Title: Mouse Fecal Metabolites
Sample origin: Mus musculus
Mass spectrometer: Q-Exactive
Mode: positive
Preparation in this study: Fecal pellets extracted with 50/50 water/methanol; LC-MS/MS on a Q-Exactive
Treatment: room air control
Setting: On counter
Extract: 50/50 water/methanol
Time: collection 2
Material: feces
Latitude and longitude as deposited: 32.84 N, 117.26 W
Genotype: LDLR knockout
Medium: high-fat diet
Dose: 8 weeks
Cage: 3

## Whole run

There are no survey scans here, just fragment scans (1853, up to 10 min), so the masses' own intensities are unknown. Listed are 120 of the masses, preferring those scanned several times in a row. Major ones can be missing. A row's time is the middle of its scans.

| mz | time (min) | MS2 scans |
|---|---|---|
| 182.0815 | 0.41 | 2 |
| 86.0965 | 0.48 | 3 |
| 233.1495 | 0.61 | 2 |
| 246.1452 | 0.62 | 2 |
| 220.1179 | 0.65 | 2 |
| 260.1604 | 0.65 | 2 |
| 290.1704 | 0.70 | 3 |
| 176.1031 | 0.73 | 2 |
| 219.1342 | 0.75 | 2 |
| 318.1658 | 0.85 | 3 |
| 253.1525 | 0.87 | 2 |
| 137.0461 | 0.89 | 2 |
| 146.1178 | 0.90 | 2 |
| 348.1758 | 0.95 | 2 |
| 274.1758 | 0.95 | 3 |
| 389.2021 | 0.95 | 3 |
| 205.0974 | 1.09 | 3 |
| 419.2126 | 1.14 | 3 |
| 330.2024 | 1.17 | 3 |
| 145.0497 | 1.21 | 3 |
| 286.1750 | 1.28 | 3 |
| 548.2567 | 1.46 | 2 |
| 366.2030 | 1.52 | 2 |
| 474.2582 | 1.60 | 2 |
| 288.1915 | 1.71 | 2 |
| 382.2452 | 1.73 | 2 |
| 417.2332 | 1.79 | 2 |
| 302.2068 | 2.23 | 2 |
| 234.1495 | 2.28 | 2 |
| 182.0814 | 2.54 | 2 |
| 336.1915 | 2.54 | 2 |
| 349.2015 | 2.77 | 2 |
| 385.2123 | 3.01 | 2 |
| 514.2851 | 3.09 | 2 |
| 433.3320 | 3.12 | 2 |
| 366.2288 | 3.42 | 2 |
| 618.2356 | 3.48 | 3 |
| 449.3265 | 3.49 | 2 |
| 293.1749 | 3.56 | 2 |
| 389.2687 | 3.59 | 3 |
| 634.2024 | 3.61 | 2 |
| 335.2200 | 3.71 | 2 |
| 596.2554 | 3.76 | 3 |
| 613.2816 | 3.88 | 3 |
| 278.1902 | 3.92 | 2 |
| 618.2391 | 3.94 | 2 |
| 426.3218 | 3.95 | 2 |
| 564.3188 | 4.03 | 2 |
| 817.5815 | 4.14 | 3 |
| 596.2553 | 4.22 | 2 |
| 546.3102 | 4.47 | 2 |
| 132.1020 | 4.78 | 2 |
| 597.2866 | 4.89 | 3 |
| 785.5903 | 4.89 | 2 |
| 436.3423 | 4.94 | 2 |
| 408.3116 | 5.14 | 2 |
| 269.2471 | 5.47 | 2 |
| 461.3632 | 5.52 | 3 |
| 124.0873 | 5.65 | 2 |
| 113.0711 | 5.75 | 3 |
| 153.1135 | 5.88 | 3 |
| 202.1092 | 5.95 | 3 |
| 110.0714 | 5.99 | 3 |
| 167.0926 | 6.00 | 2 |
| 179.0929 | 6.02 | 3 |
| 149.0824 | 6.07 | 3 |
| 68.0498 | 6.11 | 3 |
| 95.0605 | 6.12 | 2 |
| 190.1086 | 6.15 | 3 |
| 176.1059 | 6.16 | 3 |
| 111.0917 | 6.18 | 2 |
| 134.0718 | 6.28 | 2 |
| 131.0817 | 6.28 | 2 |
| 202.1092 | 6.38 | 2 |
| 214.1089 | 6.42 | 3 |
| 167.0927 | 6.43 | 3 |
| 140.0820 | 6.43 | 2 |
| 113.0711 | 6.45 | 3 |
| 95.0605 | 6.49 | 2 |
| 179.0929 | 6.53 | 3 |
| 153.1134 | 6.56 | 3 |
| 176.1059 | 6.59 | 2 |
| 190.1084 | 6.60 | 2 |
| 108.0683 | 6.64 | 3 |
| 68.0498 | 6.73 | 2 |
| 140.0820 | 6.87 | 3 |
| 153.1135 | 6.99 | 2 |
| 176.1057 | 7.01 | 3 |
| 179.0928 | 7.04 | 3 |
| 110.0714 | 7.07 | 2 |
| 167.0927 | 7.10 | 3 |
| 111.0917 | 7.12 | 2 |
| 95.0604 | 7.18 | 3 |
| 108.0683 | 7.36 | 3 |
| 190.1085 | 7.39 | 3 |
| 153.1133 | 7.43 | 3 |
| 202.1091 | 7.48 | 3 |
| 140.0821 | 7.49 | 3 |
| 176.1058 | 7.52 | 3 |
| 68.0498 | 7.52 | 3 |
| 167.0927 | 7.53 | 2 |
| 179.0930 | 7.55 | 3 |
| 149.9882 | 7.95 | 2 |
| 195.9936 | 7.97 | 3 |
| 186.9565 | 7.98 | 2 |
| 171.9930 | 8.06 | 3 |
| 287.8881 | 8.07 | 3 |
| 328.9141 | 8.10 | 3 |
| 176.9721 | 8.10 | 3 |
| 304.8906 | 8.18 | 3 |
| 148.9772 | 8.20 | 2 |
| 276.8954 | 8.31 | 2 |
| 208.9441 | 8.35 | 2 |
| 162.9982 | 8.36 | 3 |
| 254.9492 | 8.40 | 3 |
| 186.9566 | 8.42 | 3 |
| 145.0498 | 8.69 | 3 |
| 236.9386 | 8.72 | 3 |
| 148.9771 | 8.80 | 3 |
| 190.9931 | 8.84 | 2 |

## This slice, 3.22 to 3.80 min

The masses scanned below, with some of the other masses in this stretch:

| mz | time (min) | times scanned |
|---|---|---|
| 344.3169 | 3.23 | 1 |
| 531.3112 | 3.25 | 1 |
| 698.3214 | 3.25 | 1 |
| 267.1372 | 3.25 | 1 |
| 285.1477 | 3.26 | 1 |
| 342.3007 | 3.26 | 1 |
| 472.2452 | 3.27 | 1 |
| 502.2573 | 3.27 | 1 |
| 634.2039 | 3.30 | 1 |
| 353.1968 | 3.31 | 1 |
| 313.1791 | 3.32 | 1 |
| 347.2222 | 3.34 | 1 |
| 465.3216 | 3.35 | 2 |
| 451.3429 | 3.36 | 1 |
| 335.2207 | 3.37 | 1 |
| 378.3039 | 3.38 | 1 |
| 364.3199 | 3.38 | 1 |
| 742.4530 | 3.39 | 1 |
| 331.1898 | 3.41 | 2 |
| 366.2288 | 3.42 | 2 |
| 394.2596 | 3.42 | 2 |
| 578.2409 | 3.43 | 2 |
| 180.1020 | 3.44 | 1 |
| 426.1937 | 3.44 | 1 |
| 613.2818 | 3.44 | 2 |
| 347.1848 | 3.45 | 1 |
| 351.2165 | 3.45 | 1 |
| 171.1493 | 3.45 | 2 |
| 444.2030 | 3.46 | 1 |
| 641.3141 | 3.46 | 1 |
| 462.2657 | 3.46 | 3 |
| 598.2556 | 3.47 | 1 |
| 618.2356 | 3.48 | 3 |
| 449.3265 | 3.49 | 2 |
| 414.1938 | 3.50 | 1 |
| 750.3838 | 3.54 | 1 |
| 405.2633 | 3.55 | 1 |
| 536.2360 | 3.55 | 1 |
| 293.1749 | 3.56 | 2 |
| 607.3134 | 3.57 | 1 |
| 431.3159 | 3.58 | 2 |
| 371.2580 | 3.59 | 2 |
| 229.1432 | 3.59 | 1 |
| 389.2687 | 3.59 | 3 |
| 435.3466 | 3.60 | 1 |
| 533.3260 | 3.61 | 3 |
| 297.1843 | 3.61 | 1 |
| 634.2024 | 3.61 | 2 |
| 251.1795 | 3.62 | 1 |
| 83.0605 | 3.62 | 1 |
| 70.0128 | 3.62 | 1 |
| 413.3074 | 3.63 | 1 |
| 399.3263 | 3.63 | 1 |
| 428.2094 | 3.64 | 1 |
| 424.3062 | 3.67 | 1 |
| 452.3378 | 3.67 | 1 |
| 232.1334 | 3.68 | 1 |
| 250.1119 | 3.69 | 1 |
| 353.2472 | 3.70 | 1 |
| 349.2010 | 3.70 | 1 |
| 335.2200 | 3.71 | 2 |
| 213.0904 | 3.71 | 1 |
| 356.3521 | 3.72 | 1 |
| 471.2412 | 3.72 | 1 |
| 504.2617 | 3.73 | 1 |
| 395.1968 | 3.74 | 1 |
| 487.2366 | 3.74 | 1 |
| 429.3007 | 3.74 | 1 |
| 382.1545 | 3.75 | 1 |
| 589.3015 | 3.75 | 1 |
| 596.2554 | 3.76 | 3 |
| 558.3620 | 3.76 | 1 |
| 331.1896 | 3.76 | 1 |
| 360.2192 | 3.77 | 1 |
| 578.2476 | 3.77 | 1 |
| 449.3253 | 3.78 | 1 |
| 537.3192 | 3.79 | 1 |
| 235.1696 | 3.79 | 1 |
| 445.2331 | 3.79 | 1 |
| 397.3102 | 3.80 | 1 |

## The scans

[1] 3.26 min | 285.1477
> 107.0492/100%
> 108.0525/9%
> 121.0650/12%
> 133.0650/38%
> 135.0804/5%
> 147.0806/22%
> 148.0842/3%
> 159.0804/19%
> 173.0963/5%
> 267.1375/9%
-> Level 2: Enterodiol | C18H22O4 | [M+H-H2O]+ | OCC(Cc1cccc(O)c1)C(CO)Cc1cccc(O)c1.
Peaks:
- m/z 107.0492 C7H7O+ (piece *Cc1cccc(O)c1)
- m/z 121.0650 C8H9O+
- m/z 133.0650 C9H9O+
- m/z 135.0804 C9H11O+
- m/z 147.0806 C10H11O+
- m/z 159.0804 C11H11O+
- m/z 173.0963 C12H13O+
- m/z 267.1375 C18H19O2+

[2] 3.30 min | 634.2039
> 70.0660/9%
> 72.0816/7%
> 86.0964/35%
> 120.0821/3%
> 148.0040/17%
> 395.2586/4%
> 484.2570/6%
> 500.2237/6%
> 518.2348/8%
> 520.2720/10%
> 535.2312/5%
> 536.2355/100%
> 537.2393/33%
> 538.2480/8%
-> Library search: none. No formula scored well. By mass alone: 86.0964 C5H12N+, 72.0816 C4H10N+, 70.0660 C4H8N+.

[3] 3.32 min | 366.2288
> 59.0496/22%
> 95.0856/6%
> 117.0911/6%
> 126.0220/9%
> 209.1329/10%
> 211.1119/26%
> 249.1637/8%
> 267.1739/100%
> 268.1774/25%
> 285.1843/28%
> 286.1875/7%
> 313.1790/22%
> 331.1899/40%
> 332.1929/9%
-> Likely formula C20H28O5 ([M+NH4]+, ion C20H32NO5+). Confidence 0.94. Likely class: Prenol lipids.
Peaks:
- m/z 59.0496 C3H7O+
- m/z 95.0856 C7H11+
- m/z 117.0911 C6H13O2+
- m/z 249.1637 C19H21+
- m/z 267.1739 C19H23O+
- m/z 285.1843 C19H25O2+
- m/z 313.1790 C20H25O3+
- m/z 331.1899 C20H27O4+

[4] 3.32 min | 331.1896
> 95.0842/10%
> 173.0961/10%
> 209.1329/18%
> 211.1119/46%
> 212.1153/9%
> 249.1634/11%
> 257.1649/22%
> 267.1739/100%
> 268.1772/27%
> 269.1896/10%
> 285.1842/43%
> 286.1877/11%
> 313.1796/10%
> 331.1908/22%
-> Appears at about the same time as scan 3, and the two masses fit one molecule, C20H28O5, as [M+NH4]+ there and [M+H-H2O]+ here. So this ion is probably C20H27O4+.
Peaks:
- m/z 173.0961 C12H13O+
- m/z 209.1329 C16H17+
- m/z 211.1119 C15H15O+
- m/z 249.1634 C19H21+
- m/z 267.1739 C19H23O+
- m/z 269.1896 C19H25O+
- m/z 285.1842 C19H25O2+
- m/z 313.1796 C20H25O3+
- m/z 331.1908 C20H27O4+ precursor

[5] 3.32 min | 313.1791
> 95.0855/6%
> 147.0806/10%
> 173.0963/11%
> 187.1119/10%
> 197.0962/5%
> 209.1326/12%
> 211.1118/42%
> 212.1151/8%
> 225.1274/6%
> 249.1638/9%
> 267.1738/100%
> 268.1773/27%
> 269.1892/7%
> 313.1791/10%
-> The ion is C20H25O3+. Confidence 1.00.
Peaks:
- m/z 95.0855 C7H11+
- m/z 147.0806 C10H11O+
- m/z 173.0963 C12H13O+
- m/z 187.1119 C13H15O+
- m/z 197.0962 C14H13O+
- m/z 209.1326 C16H17+
- m/z 211.1118 C15H15O+
- m/z 225.1274 C16H17O+
- m/z 249.1638 C19H21+
- m/z 267.1738 C19H23O+
- m/z 269.1892 C19H25O+
- m/z 313.1791 C20H25O3+ precursor

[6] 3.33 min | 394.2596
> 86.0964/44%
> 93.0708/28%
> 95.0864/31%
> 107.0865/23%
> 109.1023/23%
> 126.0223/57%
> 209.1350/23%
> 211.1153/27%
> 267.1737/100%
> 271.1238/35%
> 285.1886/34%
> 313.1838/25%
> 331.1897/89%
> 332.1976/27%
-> Best ion formula, uncertain: C22H36NO5+. Confidence 0.88.
Peaks:
- m/z 93.0708 C7H9+
- m/z 95.0864 C7H11+
- m/z 107.0865 C8H11+
- m/z 109.1023 C8H13+
- m/z 267.1737 C19H23O+
- m/z 331.1897 C20H27O4+
- m/z 332.1976 C20H28O4+•

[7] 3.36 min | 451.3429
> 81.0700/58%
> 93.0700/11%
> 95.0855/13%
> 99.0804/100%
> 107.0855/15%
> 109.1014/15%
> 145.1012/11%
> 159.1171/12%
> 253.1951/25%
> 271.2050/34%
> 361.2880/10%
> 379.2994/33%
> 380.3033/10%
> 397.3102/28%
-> Likely formula C27H46O5 ([M+H]+, ion C27H47O5+). Confidence 0.92. Likely class: Steroids and steroid derivatives.
Peaks:
- m/z 81.0700 C6H9+
- m/z 93.0700 C7H9+
- m/z 95.0855 C7H11+
- m/z 99.0804 C6H11O+
- m/z 107.0855 C8H11+
- m/z 109.1014 C8H13+
- m/z 145.1012 C11H13+
- m/z 159.1171 C12H15+
- m/z 361.2880 C27H37+
- m/z 379.2994 C27H39O+
- m/z 397.3102 C27H41O2+

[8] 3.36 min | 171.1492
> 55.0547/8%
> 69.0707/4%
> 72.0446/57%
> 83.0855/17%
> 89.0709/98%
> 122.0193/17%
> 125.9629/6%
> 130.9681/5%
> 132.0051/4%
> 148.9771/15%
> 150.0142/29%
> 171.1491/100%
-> [M+H]+ of C9H18N2O; best candidate, uncertain: 3-Cyclohexyl-1,1-dimethylurea, CN(C)C(=O)NC1CCCCC1. Confidence 0.62.
Peaks:
- m/z 55.0547 C4H7+
- m/z 69.0707 C5H9+
- m/z 72.0446 C3H6NO+
- m/z 83.0855 C6H11+
- m/z 89.0709 C3H9N2O+
- m/z 171.1491 C9H19N2O+ precursor
Structure candidates for C9H18N2O [M+H]+, most likely first:
- 3-Cyclohexyl-1,1-dimethylurea, CN(C)C(=O)NC1CCCCC1, p=0.62
- none of these, p=0.38

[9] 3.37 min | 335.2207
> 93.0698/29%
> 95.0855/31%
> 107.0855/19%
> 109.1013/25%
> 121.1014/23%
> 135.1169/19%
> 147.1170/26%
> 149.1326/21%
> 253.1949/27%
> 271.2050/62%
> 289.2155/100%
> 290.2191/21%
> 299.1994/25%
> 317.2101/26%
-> Likely formula C20H30O4 ([M+H]+, ion C20H31O4+). Confidence 0.94.
Peaks:
- m/z 93.0698 C7H9+
- m/z 95.0855 C7H11+
- m/z 107.0855 C8H11+
- m/z 109.1013 C8H13+
- m/z 121.1014 C9H13+
- m/z 135.1169 C10H15+
- m/z 147.1170 C11H15+
- m/z 149.1326 C11H17+
- m/z 253.1949 C19H25+
- m/z 271.2050 C19H27O+
- m/z 289.2155 C19H29O2+
- m/z 299.1994 C20H27O2+
- m/z 317.2101 C20H29O3+
Structure candidates for C20H30O4 [M+H]+, most likely first:
- Agathic acid, C=C1CCC2C(C)(C(=O)O)CCCC2(C)C1CCC(C)=CC(=O)O, p=0.17
- C=CC1(C)CC(O)C2(CCC3C(C)(C(=O)O)CCCC3(C)C2=O)C1, p=0.11
- CC1(C(=O)O)CCCC2(C)C3CCC4CC3(CCC12)CC4C(=O)O, p=0.07
- none of these, p=0.65

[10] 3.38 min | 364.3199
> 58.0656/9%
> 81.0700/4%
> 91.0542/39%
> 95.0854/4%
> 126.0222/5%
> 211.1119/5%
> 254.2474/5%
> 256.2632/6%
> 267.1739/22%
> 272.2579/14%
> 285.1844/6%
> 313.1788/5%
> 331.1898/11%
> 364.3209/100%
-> The ion is C23H42NO2+. Confidence 0.96.
Peaks:
- m/z 58.0656 C3H8N+
- m/z 81.0700 C6H9+
- m/z 91.0542 C7H7+
- m/z 95.0854 C7H11+
- m/z 254.2474 C16H32NO+
- m/z 256.2632 C16H34NO+
- m/z 272.2579 C16H34NO2+
- m/z 364.3209 C23H42NO2+ precursor
Structure candidates for C23H42NO2 [M]+, most likely first:
- benzoxonium chloride, CCCCCCCCCCCC[N+](CCO)(CCO)Cc1ccccc1, p=0.06
- C[N+](C)(CCCCCCCCCCCCC(O)CO)Cc1ccccc1 (in silico), p=0.06
- none of these, p=0.88

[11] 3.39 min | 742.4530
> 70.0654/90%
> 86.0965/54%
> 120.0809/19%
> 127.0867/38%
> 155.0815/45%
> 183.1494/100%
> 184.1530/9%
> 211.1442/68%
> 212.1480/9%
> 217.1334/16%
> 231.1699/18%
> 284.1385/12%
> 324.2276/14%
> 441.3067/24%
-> Likely formula C38H59N7O8 ([M+H]+, ion C38H60N7O8+). Confidence 0.98. Likely class: Polypeptides.
Peaks:
- m/z 70.0654 C4H8N+
- m/z 86.0965 C5H12N+
- m/z 120.0809 C8H10N+
- m/z 127.0867 C6H11N2O+
- m/z 155.0815 C7H11N2O2+
- m/z 183.1494 C10H19N2O+
- m/z 211.1442 C11H19N2O2+
- m/z 217.1334 C13H17N2O+
- m/z 231.1699 C11H23N2O3+
- m/z 284.1385 C16H18N3O2+
- m/z 324.2276 C17H30N3O3+
- m/z 441.3067 C22H41N4O5+
Structure candidates for C38H59N7O8 [M+H]+, most likely first:
- CCC(C)C(NC(=O)C(NC(=O)C1CCCN1C(=O)C(Cc1ccccc1)NC(=O)C1CCCN1C(=O)CN)C(C)CC)C(=O)NC(C(=O)O)C(C)C, p=0.48
- CCC(C)C(NC(=O)C1CCCN1C(=O)C(Cc1ccccc1)NC(=O)C1CCCN1C(=O)CN)C(=O)NC(CC(C)C)C(=O)NC(C(=O)O)C(C)C, p=0.12
- none of these, p=0.40

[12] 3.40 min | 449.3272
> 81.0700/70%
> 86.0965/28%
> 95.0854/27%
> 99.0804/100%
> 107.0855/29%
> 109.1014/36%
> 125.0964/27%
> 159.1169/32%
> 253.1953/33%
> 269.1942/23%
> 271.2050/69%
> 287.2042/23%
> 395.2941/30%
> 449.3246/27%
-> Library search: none. No formula scored well. Precursor loses 3 H2O to 395.2941. By mass alone: 159.1169 C12H15+, 109.1014 C8H13+, 107.0855 C8H11+, 95.0854 C7H11+, 86.0965 C5H12N+, 81.0700 C6H9+.

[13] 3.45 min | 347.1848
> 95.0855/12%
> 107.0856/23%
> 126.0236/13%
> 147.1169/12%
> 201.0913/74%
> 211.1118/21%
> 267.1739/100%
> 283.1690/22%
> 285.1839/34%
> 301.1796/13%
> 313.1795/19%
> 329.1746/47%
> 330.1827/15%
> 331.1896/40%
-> The ion is C20H27O5+. Confidence 1.00.
Peaks:
- m/z 95.0855 C7H11+
- m/z 107.0856 C8H11+
- m/z 147.1169 C11H15+
- m/z 201.0913 C13H13O2+
- m/z 211.1118 C15H15O+
- m/z 267.1739 C19H23O+
- m/z 283.1690 C19H23O2+
- m/z 285.1839 C19H25O2+
- m/z 301.1796 C19H25O3+
- m/z 329.1746 C20H25O4+
- m/z 330.1827 C20H26O4+•

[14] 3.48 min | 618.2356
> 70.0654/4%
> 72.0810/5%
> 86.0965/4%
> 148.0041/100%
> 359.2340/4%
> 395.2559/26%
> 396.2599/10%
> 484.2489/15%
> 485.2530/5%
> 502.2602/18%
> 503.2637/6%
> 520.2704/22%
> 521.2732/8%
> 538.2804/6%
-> Tentatively 3-Sulfocholyltaurine, CC(CCC(=O)NCCS(=O)(=O)O)C1CCC2C3C(O)CC4CC(OS(=O)(=O)O)CCC4(C)C3CC(O)C12C or a related isomer (C26H45NO10S2, [M+Na]+). Confidence 0.52. Likely class: Steroids and steroid derivatives.
Peaks:
- m/z 70.0654 C4H8N+
- m/z 72.0810 C4H10N+
- m/z 520.2704 C26H43NNaO6S+
- m/z 538.2804 C26H45NNaO7S+
Structure candidates for C26H45NO10S2 [M+Na]+, most likely first:
- 3-Sulfocholyltaurine, CC(CCC(=O)NCCS(=O)(=O)O)C1CCC2C3C(O)CC4CC(OS(=O)(=O)O)CCC4(C)C3CC(O)C12C, p=0.14
- CC(CCC(=O)NCCS(=O)(=O)O)C1CCC2C3C(OS(=O)(=O)O)CC4CC(O)CCC4(C)C3CC(O)C12C, p=0.09
- CC(CCC(=O)NCCS(=O)(=O)O)C1CCC2C3C(OS(=O)(=O)O)C(O)C4CC(O)CCC4(C)C3CCC12C, p=0.07
- none of these, p=0.70

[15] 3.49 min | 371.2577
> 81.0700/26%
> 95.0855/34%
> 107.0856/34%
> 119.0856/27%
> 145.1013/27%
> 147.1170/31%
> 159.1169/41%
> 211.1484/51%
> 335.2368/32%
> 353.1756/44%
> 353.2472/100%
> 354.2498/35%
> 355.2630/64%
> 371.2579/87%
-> Precursor ion composition C24H35O3+; no structure assigned.
Peaks:
- m/z 81.0700 C6H9+
- m/z 95.0855 C7H11+
- m/z 107.0856 C8H11+
- m/z 119.0856 C9H11+
- m/z 145.1013 C11H13+
- m/z 147.1170 C11H15+
- m/z 159.1169 C12H15+
- m/z 211.1484 C16H19+
- m/z 335.2368 C24H31O+
- m/z 353.2472 C24H33O2+
- m/z 371.2579 C24H35O3+ precursor

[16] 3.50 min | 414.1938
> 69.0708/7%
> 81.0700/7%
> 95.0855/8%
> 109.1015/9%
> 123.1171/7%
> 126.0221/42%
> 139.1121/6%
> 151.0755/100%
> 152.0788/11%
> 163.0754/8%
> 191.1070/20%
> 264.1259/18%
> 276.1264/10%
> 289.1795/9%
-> Likely formula C20H31NO6S ([M+H]+, ion C20H32NO6S+). Confidence 0.96. Likely class: Benzopyrans.
Peaks:
- m/z 69.0708 C5H9+
- m/z 81.0700 C6H9+
- m/z 95.0855 C7H11+
- m/z 109.1015 C8H13+
- m/z 123.1171 C9H15+
- m/z 126.0221 C2H8NO3S+
- m/z 139.1121 C9H15O+
- m/z 151.0755 C9H11O2+
- m/z 163.0754 C10H11O2+
- m/z 191.1070 C12H15O2+
- m/z 264.1259 C11H22NO4S+
- m/z 276.1264 C12H22NO4S+
- m/z 289.1795 C18H25O3+
Structure candidates for C20H31NO6S [M+H]+, most likely first:
- Cc1c(O)cc2c(c1C)OC(C)(CCCC(C)C(=O)NCCS(=O)(=O)O)CC2 (in silico), p=0.21
- none of these, p=0.79

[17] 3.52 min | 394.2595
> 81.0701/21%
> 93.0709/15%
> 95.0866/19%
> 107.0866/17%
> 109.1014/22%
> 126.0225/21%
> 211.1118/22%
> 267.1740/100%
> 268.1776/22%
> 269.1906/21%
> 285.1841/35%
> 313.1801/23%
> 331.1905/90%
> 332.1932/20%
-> The ion is C22H36NO5+. Confidence 0.99.
Peaks:
- m/z 81.0701 C6H9+
- m/z 93.0709 C7H9+
- m/z 95.0866 C7H11+
- m/z 107.0866 C8H11+
- m/z 109.1014 C8H13+
- m/z 211.1118 C15H15O+
- m/z 267.1740 C19H23O+
- m/z 269.1906 C19H25O+
- m/z 285.1841 C19H25O2+
- m/z 313.1801 C20H25O3+
- m/z 331.1905 C20H27O4+

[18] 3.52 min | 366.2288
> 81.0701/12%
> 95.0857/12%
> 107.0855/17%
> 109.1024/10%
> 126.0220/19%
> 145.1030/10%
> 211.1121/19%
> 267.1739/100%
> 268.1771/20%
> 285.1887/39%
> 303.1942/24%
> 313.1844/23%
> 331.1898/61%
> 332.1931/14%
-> Likely formula C20H28O5 ([M+NH4]+, ion C20H32NO5+). Confidence 0.90.
Peaks:
- m/z 81.0701 C6H9+
- m/z 95.0857 C7H11+
- m/z 107.0855 C8H11+
- m/z 267.1739 C19H23O+
- m/z 303.1942 C19H27O3+
- m/z 331.1898 C20H27O4+

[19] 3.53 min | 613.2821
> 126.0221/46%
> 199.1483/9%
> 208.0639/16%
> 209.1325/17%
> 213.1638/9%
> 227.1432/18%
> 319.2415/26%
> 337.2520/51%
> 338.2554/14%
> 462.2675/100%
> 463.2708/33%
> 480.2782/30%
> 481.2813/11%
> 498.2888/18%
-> Appears at about the same time as scan 14, and the two masses fit one molecule, C26H45NO10S2, as [M+Na]+ there and [M+NH4]+ here. Tentatively 3-Sulfocholyltaurine, CC(CCC(=O)NCCS(=O)(=O)O)C1CCC2C3C(O)CC4CC(OS(=O)(=O)O)CCC4(C)C3CC(O)C12C or a related isomer (C26H45NO10S2, [M+NH4]+). Confidence 0.52.
Peaks:
- m/z 126.0221 C2H8NO3S+
- m/z 199.1483 C15H19+
- m/z 208.0639 C7H14NO4S+
- m/z 213.1638 C16H21+
- m/z 227.1432 C16H19O+
- m/z 462.2675 C22H40NO9+
- m/z 480.2782 C22H42NO10+
- m/z 498.2888 C23H48NO6S2+
Structure candidates for C26H45NO10S2 [M+NH4]+, most likely first:
- 3-Sulfocholyltaurine, CC(CCC(=O)NCCS(=O)(=O)O)C1CCC2C3C(O)CC4CC(OS(=O)(=O)O)CCC4(C)C3CC(O)C12C, p=0.28
- CC(CCC(=O)NCCS(=O)(=O)O)C1CCC2C3C(OS(=O)(=O)O)CC4CC(O)CCC4(C)C3CC(O)C12C, p=0.14
- CC(CCC(=O)NCCS(=O)(=O)O)C1CCC2C3C(O)CC4CC(O)CCC4(C)C3CC(OS(=O)(=O)O)C12C (in silico), p=0.03
- none of these, p=0.55

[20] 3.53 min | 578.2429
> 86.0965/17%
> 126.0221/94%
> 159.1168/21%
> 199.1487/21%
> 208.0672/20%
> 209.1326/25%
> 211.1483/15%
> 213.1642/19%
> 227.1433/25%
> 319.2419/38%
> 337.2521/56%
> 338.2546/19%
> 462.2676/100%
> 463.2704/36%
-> Tentatively 3-Sulfocholyltaurine, CC(CCC(=O)NCCS(=O)(=O)O)C1CCC2C3C(O)CC4CC(OS(=O)(=O)O)CCC4(C)C3CC(O)C12C or a related isomer (C26H45NO10S2, [M+H-H2O]+). Confidence 0.52. Likely class: Steroids and steroid derivatives.
Peaks:
- m/z 86.0965 C5H12N+
- m/z 126.0221 C2H8NO3S+
- m/z 159.1168 C12H15+
- m/z 199.1487 C15H19+
- m/z 209.1326 C16H17+
- m/z 211.1483 C16H19+
- m/z 213.1642 C16H21+
- m/z 227.1433 C16H19O+
- m/z 319.2419 C24H31+
- m/z 337.2521 C24H33O+
- m/z 462.2676 C22H40NO9+
Structure candidates, most likely first:
- 3-Sulfocholyltaurine, CC(CCC(=O)NCCS(=O)(=O)O)C1CCC2C3C(O)CC4CC(OS(=O)(=O)O)CCC4(C)C3CC(O)C12C as [M+H-H2O]+, p=0.20
- CC(CCC(=O)NCCS(=O)(=O)O)C1CCC2C3C(OS(=O)(=O)O)CC4CC(O)CCC4(C)C3CC(O)C12C as [M+H-H2O]+, p=0.07
- CC(CCC(=O)NCCS(=O)(=O)O)C1CCC2C3C(O)C=C4CC(OS(=O)(=O)O)CCC4(C)C3CCC12C as [M+H]+, p=0.06
- none of these, p=0.67

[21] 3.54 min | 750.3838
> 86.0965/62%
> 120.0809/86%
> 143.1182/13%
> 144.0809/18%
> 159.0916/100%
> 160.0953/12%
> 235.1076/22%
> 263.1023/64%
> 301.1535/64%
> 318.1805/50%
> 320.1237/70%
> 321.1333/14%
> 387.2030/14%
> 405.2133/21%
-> Likely formula C38H51N7O9 ([M+H]+, ion C38H52N7O9+). Confidence 0.96.
Peaks:
- m/z 86.0965 C5H12N+
- m/z 120.0809 C8H10N+
- m/z 143.1182 C7H15N2O+
- m/z 144.0809 C10H10N+
- m/z 159.0916 C10H11N2+
- m/z 235.1076 C12H15N2O3+
- m/z 263.1023 C13H15N2O4+
- m/z 318.1805 C17H24N3O3+

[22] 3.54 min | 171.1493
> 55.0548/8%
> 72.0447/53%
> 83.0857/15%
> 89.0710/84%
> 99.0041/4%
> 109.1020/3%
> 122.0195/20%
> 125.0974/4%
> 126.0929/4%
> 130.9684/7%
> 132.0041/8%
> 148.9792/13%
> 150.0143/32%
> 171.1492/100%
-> [M+H]+ of C9H18N2O; best candidate, uncertain: 3-Cyclohexyl-1,1-dimethylurea, CN(C)C(=O)NC1CCCCC1. Confidence 0.62.
Peaks:
- m/z 55.0548 C4H7+
- m/z 72.0447 C3H6NO+
- m/z 83.0857 C6H11+
- m/z 89.0710 C3H9N2O+
- m/z 171.1492 C9H19N2O+ precursor
Structure candidates for C9H18N2O [M+H]+, most likely first:
- 3-Cyclohexyl-1,1-dimethylurea, CN(C)C(=O)NC1CCCCC1, p=0.62
- none of these, p=0.38

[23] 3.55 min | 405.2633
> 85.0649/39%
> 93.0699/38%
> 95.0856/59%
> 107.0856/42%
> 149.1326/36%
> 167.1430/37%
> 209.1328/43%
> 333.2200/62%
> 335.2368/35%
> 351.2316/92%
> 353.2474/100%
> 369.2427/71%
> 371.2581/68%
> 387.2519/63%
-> C24H37O5+ fits the precursor's mass; [M+H]+ of C24H36O5. Structure not assigned.
Peaks:
- m/z 85.0649 C5H9O+
- m/z 93.0699 C7H9+
- m/z 95.0856 C7H11+
- m/z 107.0856 C8H11+
- m/z 149.1326 C11H17+
- m/z 167.1430 C11H19O+
- m/z 209.1328 C16H17+
- m/z 333.2200 C24H29O+
- m/z 351.2316 C24H31O2+
- m/z 369.2427 C24H33O3+
- m/z 387.2519 C24H35O4+

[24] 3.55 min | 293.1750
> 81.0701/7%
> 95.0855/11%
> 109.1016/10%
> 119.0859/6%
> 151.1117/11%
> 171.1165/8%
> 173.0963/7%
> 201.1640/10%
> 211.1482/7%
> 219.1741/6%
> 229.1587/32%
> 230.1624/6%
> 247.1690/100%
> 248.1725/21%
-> Likely formula C17H24O4 ([M+H]+, ion C17H25O4+). Confidence 0.97.
Peaks:
- m/z 81.0701 C6H9+
- m/z 95.0855 C7H11+
- m/z 109.1016 C8H13+
- m/z 119.0859 C9H11+
- m/z 151.1117 C10H15O+
- m/z 171.1165 C13H15+
- m/z 173.0963 C12H13O+
- m/z 201.1640 C15H21+
- m/z 211.1482 C16H19+
- m/z 219.1741 C15H23O+
- m/z 229.1587 C16H21O+
- m/z 247.1690 C16H23O2+
Structure candidates for C17H24O4 [M+H]+, most likely first:
- Aquilarabietic acid K, CC1(C(=O)O)CCCC2(C)C3CCC(=O)CC3C(=O)CC12, p=0.40
- CC1(C(=O)O)CCCC2(C)C1CCC13OC1C(=O)CCC23, p=0.06
- CC1(C(=O)O)CCCC2(C)C1CCC1=CC(=O)CCC12O, p=0.05
- none of these, p=0.49

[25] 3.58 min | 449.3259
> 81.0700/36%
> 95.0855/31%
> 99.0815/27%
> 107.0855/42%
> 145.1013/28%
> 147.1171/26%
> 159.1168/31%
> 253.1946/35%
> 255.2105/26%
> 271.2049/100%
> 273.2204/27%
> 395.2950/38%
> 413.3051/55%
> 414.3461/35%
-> The ion is C27H45O5+. Confidence 1.00. Likely class: Steroids and steroid derivatives.
Peaks:
- m/z 81.0700 C6H9+
- m/z 95.0855 C7H11+
- m/z 99.0815 C6H11O+
- m/z 107.0855 C8H11+
- m/z 145.1013 C11H13+
- m/z 147.1171 C11H15+
- m/z 159.1168 C12H15+
- m/z 255.2105 C19H27+
- m/z 271.2049 C19H27O+
- m/z 273.2204 C19H29O+
- m/z 395.2950 C27H39O2+
- m/z 413.3051 C27H41O3+
Structure candidates, most likely first:
- CC(CCC(O)C(C)C1C(O)CC2C3C(O)CC4CC(O)CCC4(C)C3CCC21C)C(=O)O as [M+H-H2O]+, p=0.17
- CC(CCC(O)C(C)C1CCC2C3C(O)CC4CC(O)CCC4(C)C3CC(O)C12C)C(=O)O as [M+H-H2O]+, p=0.09
- CC1CCC(C(C)C2CCC3C4C(O)CC5CC(O)CCC5(C)C4CC(O)C23C)OC1=O as [M+H]+, p=0.03
- CC(CCC(O)C(C)C(=O)O)C1C(O)CC2C3C(O)CC4CC(O)CCC4(C)C3CCC21C as [M+H-H2O]+, p=0.03
- none of these, p=0.68

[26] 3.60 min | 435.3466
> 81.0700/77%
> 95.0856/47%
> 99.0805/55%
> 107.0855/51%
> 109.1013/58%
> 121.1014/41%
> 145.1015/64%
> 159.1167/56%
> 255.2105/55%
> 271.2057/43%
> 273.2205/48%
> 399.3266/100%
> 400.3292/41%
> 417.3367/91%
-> The ion is best explained as C27H47O4+.
Peaks:
- m/z 81.0700 C6H9+
- m/z 95.0856 C7H11+
- m/z 99.0805 C6H11O+
- m/z 107.0855 C8H11+
- m/z 109.1013 C8H13+
- m/z 121.1014 C9H13+
- m/z 145.1015 C11H13+
- m/z 159.1167 C12H15+
- m/z 273.2205 C19H29O+
- m/z 399.3266 C27H43O2+
- m/z 417.3367 C27H45O3+

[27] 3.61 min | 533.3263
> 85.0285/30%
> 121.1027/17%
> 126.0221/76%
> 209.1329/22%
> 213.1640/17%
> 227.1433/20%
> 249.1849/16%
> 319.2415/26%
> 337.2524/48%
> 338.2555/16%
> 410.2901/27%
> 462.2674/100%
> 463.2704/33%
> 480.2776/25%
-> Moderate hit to Taurocholic acid, CC(CCC(=O)NCCS(=O)(=O)O)C1CCC2C3C(O)CC4CC(O)CCC4(C)C3CC(O)C12C; C26H45NO7S as [M+NH4]+. The formula is firmer than the structure.
Peaks:
- m/z 126.0221 C2H8NO3S+
- m/z 213.1640 C16H21+
- m/z 227.1433 C16H19O+
- m/z 462.2674 C26H40NO4S+
- m/z 480.2776 C26H42NO5S+

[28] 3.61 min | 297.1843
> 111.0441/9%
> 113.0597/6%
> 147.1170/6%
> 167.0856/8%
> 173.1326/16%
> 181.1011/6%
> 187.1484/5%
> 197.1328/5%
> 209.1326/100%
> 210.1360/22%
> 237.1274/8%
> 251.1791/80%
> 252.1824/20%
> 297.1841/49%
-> Likely formula C20H24O2 ([M+H]+, ion C20H25O2+). Confidence 0.95.
Peaks:
- m/z 111.0441 C6H7O2+
- m/z 113.0597 C6H9O2+
- m/z 147.1170 C11H15+
- m/z 167.0856 C13H11+
- m/z 173.1326 C13H17+
- m/z 181.1011 C14H13+
- m/z 187.1484 C14H19+
- m/z 197.1328 C15H17+
- m/z 209.1326 C16H17+
- m/z 237.1274 C17H17O+
- m/z 251.1791 C19H23+
- m/z 297.1841 C20H25O2+ precursor
Structure candidates for C20H24O2 [M+H]+, most likely first:
- CC(C)c1ccc2c(c1)CCC1C3=C(CCC21C)C(=O)OC3, p=0.44
- none of these, p=0.56

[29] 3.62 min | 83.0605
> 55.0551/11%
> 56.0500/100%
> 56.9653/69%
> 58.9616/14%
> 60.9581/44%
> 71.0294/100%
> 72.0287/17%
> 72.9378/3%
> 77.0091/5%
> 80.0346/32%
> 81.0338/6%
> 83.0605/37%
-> The ion is C4H7N2+. A better scan would help confirm this. Much of the strong signal is not assigned to this ion.

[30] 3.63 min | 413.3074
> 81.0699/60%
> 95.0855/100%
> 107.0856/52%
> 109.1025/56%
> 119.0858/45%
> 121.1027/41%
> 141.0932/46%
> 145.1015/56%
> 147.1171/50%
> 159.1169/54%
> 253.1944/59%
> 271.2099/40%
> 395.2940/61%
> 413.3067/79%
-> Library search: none. No formula scored well. By mass alone: 159.1169 C12H15+, 147.1171 C11H15+, 145.1015 C11H13+, 119.0858 C9H11+, 107.0856 C8H11+, 95.0855 C7H11+, 81.0699 C6H9+.

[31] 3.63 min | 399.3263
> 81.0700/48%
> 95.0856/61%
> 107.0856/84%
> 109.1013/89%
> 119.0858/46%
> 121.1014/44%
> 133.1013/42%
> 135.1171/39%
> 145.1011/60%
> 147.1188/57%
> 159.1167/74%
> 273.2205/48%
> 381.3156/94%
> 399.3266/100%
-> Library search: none. No formula scored well. Precursor loses H2O to 381.3156. By mass alone: 159.1167 C12H15+, 145.1011 C11H13+, 135.1171 C10H15+, 133.1013 C10H13+, 121.1014 C9H13+, 119.0858 C9H11+, 109.1013 C8H13+, 107.0856 C8H11+, 95.0856 C7H11+, 81.0700 C6H9+.

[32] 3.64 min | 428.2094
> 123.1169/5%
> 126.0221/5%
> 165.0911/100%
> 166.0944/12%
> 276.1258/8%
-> The ion is C21H34NO6S+. Confidence 0.95.
Peaks:
- m/z 123.1169 C9H15+
- m/z 126.0221 C2H8NO3S+
- m/z 165.0911 C10H13O2+
- m/z 276.1258 C12H22NO4S+

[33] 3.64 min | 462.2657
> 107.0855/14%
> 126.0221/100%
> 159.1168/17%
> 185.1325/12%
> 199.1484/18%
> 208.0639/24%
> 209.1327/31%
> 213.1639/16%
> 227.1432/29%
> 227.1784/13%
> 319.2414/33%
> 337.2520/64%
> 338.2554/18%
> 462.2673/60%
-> Best ion formula, uncertain: C26H40NO4S+. Confidence 0.64.
Peaks:
- m/z 107.0855 C8H11+
- m/z 126.0221 C2H8NO3S+
- m/z 159.1168 C12H15+
- m/z 185.1325 C14H17+
- m/z 199.1484 C15H19+
- m/z 208.0639 C7H14NO4S+
- m/z 209.1327 C16H17+
- m/z 213.1639 C16H21+
- m/z 227.1432 C16H19O+
- m/z 227.1784 C17H23+
- m/z 319.2414 C24H31+
- m/z 337.2520 C24H33O+
- m/z 462.2673 C26H40NO4S+ precursor

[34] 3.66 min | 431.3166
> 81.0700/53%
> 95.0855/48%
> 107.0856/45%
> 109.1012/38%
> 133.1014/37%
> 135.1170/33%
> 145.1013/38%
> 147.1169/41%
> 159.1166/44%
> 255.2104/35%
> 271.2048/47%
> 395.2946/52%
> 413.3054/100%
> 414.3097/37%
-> The ion is C27H43O4+. Confidence 1.00. Likely class: Steroids and steroid derivatives.
Peaks:
- m/z 81.0700 C6H9+
- m/z 95.0855 C7H11+
- m/z 107.0856 C8H11+
- m/z 109.1012 C8H13+
- m/z 133.1014 C10H13+
- m/z 135.1170 C10H15+
- m/z 145.1013 C11H13+
- m/z 147.1169 C11H15+
- m/z 159.1166 C12H15+
- m/z 255.2104 C19H27+
- m/z 271.2048 C19H27O+
- m/z 395.2946 C27H39O2+
- m/z 413.3054 C27H41O3+

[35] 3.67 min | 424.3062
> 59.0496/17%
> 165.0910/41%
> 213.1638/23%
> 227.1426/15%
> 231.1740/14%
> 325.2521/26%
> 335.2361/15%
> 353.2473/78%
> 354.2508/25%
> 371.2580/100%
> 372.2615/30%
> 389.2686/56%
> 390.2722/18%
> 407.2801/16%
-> Likely 3-alpha-7-beta-12-keto, CC(CCC(=O)O)C1CCC2C3C(O)CC4CC(O)CCC4(C)C3CC(=O)C12C or a close isomer (C24H38O5, [M+NH4]+). Confidence 0.85.
Peaks:
- m/z 59.0496 C3H7O+
- m/z 165.0910 C10H13O2+
- m/z 213.1638 C16H21+
- m/z 227.1426 C16H19O+
- m/z 231.1740 C16H23O+
- m/z 325.2521 C23H33O+
- m/z 335.2361 C24H31O+
- m/z 353.2473 C24H33O2+
- m/z 371.2580 C24H35O3+
- m/z 389.2686 C24H37O4+
- m/z 407.2801 C24H39O5+
Structure candidates for C24H38O5 [M+NH4]+, most likely first:
- 3-alpha-7-beta-12-keto, CC(CCC(=O)O)C1CCC2C3C(O)CC4CC(O)CCC4(C)C3CC(=O)C12C, p=0.47
- CC(CCC(=O)O)C1CCC2C3C(=O)C(O)C4CC(O)CCC4(C)C3CCC12C, p=0.05
- 3alpha,12beta-Dihydroxy-11-oxo-5beta-cholan-24-oic Acid, CC(CCC(=O)O)C1CCC2C3CCC4CC(O)CCC4(C)C3C(=O)C(O)C12C, p=0.04
- CC(CCC(=O)O)C1CCC2C3OC(=O)CC4CC(O)CCC4(C)C3CCC12C, p=0.03
- CC(CCC(=O)O)C1CC(=O)C2C3CCC4CC(O)CCC4(C)C3CC(O)C12C, p=0.03
- none of these, p=0.38

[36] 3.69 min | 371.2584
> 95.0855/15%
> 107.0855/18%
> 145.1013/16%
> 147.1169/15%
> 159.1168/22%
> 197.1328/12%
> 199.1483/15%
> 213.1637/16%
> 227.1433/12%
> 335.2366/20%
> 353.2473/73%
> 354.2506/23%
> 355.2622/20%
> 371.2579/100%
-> Elutes with scan 35, and the two masses fit one molecule, C24H38O5, as [M+NH4]+ there and [M+H-2H2O]+ here. The ion is then C24H35O3+.
Peaks:
- m/z 95.0855 C7H11+
- m/z 107.0855 C8H11+
- m/z 145.1013 C11H13+
- m/z 147.1169 C11H15+
- m/z 159.1168 C12H15+
- m/z 197.1328 C15H17+
- m/z 199.1483 C15H19+
- m/z 213.1637 C16H21+
- m/z 227.1433 C16H19O+
- m/z 335.2366 C24H31O+
- m/z 353.2473 C24H33O2+
- m/z 371.2579 C24H35O3+ precursor

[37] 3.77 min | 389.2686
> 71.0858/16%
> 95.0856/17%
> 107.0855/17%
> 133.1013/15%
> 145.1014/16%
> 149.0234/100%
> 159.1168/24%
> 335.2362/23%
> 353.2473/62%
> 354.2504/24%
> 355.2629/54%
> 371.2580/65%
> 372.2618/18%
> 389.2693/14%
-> Comes out with scan 35, and together they fit one molecule, C24H38O5, as [M+NH4]+ there and [M+H-H2O]+ here. So this ion is probably C24H37O4+.
Peaks:
- m/z 71.0858 C5H11+
- m/z 95.0856 C7H11+
- m/z 107.0855 C8H11+
- m/z 133.1013 C10H13+
- m/z 145.1014 C11H13+
- m/z 149.0234 C8H5O3+
- m/z 159.1168 C12H15+
- m/z 335.2362 C24H31O+
- m/z 353.2473 C24H33O2+
- m/z 371.2580 C24H35O3+
- m/z 389.2693 C24H37O4+ precursor

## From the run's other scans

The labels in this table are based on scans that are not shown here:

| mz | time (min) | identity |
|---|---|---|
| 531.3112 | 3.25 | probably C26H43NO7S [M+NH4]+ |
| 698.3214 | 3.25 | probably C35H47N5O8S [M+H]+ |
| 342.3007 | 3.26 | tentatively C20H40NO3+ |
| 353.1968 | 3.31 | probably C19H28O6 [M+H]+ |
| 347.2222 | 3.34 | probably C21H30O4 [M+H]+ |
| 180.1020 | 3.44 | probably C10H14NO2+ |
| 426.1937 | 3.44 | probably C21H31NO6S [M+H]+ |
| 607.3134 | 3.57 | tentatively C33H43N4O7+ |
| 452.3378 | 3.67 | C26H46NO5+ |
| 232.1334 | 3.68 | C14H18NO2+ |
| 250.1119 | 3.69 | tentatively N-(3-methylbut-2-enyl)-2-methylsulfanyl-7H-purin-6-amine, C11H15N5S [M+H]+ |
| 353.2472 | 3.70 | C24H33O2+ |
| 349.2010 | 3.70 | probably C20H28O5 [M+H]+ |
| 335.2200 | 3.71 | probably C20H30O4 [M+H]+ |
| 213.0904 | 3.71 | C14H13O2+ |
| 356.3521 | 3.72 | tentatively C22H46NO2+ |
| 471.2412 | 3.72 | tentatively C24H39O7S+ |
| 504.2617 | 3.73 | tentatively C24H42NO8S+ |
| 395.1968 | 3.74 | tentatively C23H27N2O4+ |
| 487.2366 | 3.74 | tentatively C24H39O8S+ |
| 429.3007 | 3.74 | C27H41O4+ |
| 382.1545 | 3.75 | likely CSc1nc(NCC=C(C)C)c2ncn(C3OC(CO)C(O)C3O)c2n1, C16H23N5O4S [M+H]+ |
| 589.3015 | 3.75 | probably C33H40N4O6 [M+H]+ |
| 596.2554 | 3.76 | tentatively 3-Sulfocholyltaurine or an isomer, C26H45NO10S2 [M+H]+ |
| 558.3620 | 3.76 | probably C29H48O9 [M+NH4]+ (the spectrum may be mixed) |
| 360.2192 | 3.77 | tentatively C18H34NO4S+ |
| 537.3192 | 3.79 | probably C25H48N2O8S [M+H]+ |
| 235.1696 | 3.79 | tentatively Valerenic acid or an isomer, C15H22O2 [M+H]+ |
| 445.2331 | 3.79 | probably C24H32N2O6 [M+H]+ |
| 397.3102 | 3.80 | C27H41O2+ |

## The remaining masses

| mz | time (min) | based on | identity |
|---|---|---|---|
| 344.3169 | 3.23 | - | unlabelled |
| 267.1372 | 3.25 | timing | probably [M+H-2H2O]+ of the molecule that gives 285.1477 (putatively Enterodiol) |
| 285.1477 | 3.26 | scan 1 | putatively Enterodiol, C18H22O4 [M+H-H2O]+ |
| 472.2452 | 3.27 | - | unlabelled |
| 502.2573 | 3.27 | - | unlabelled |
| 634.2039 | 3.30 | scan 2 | unlabelled |
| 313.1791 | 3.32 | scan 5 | C20H25O3+ |
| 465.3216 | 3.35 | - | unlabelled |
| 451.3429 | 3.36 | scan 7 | probably C27H46O5 [M+H]+ |
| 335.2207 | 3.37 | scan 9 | probably C20H30O4 [M+H]+ |
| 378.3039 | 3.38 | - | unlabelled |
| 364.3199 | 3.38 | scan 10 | C23H42NO2+ |
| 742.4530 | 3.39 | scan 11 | probably C38H59N7O8 [M+H]+ |
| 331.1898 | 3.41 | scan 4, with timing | probably [M+H-H2O]+ of the molecule that gives 366.2288 (C20H28O5) |
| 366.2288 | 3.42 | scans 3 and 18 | probably C20H28O5 [M+NH4]+ |
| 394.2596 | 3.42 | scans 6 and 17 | tentatively C22H36NO5+ |
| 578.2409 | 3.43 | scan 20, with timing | probably [M+H-H2O]+ of the molecule that gives 613.2818 (tentatively 3-Sulfocholyltaurine or an isomer) |
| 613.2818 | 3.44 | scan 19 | tentatively 3-Sulfocholyltaurine or an isomer, C26H45NO10S2 [M+NH4]+ |
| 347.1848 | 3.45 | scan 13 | C20H27O5+ |
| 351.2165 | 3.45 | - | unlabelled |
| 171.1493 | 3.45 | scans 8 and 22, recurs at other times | tentatively 3-Cyclohexyl-1,1-dimethylurea, C9H18N2O [M+H]+ (perhaps background, or a peak's tail) |
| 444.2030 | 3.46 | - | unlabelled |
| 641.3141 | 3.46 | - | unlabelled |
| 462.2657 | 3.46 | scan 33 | tentatively C26H40NO4S+ |
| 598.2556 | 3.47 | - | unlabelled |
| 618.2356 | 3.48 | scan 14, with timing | probably [M+Na]+ of the molecule that gives 613.2818 (tentatively 3-Sulfocholyltaurine or an isomer) |
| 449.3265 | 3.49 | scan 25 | C27H45O5+ |
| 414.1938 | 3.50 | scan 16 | probably C20H31NO6S [M+H]+ |
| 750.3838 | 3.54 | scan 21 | probably C38H51N7O9 [M+H]+ |
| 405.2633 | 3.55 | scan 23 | probably C24H36O5 [M+H]+ |
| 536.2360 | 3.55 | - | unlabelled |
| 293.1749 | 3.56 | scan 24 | probably C17H24O4 [M+H]+ |
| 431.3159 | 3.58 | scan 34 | C27H43O4+ |
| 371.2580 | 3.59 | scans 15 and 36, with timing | probably [M+H-2H2O]+ of the molecule that gives 424.3062 (likely 3-alpha-7-beta-12-keto or an isomer) |
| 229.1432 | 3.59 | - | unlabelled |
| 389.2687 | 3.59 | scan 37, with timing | probably [M+H-H2O]+ of the molecule that gives 424.3062 (likely 3-alpha-7-beta-12-keto or an isomer) |
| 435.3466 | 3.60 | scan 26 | C27H47O4+ |
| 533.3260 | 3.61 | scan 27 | tentatively Taurocholic acid or an isomer, C26H45NO7S [M+NH4]+ |
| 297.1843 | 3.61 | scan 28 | probably C20H24O2 [M+H]+ |
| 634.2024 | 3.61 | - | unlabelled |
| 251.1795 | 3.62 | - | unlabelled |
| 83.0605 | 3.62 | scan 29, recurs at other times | probably C4H7N2+ (the spectrum may be mixed) (perhaps background, or a peak's tail) |
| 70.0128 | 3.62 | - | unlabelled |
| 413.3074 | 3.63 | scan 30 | unlabelled |
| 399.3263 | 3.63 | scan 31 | unlabelled |
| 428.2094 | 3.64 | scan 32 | C21H34NO6S+ |
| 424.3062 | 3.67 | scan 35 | likely 3-alpha-7-beta-12-keto or an isomer, C24H38O5 [M+NH4]+ |
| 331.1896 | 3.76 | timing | probably [M+H-H2O]+ of the molecule that gives 349.2010 (C20H28O5) |
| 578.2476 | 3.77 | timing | probably [M+H-H2O]+ of the molecule that gives 596.2554 (tentatively 3-Sulfocholyltaurine or an isomer) |
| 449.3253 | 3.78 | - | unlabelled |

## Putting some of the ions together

- At 3.26 min, 2 masses probably come from one molecule, putatively Enterodiol (C18H22O4): 285.1477 [M+H-H2O]+ and 267.1372 [M+H-2H2O]+.
- At 3.42 min, 2 masses probably come from one molecule, C20H28O5: 366.2288 [M+NH4]+ and 331.1898 [M+H-H2O]+.
- At 3.44 min, 3 masses probably come from one molecule, tentatively 3-Sulfocholyltaurine or an isomer (C26H45NO10S2): 613.2818 [M+NH4]+, 618.2356 [M+Na]+ and 578.2409 [M+H-H2O]+.
- At 3.67 min, 3 masses probably come from one molecule, likely 3-alpha-7-beta-12-keto or an isomer (C24H38O5): 424.3062 [M+NH4]+, 389.2687 [M+H-H2O]+ and 371.2580 [M+H-2H2O]+.
- At 3.70 min, 2 masses probably come from one molecule, C20H28O5: 349.2010 [M+H]+ and 331.1896 [M+H-H2O]+.
- At 3.76 min, 2 masses probably come from one molecule, tentatively 3-Sulfocholyltaurine or an isomer (C26H45NO10S2): 596.2554 [M+H]+ and 578.2476 [M+H-H2O]+.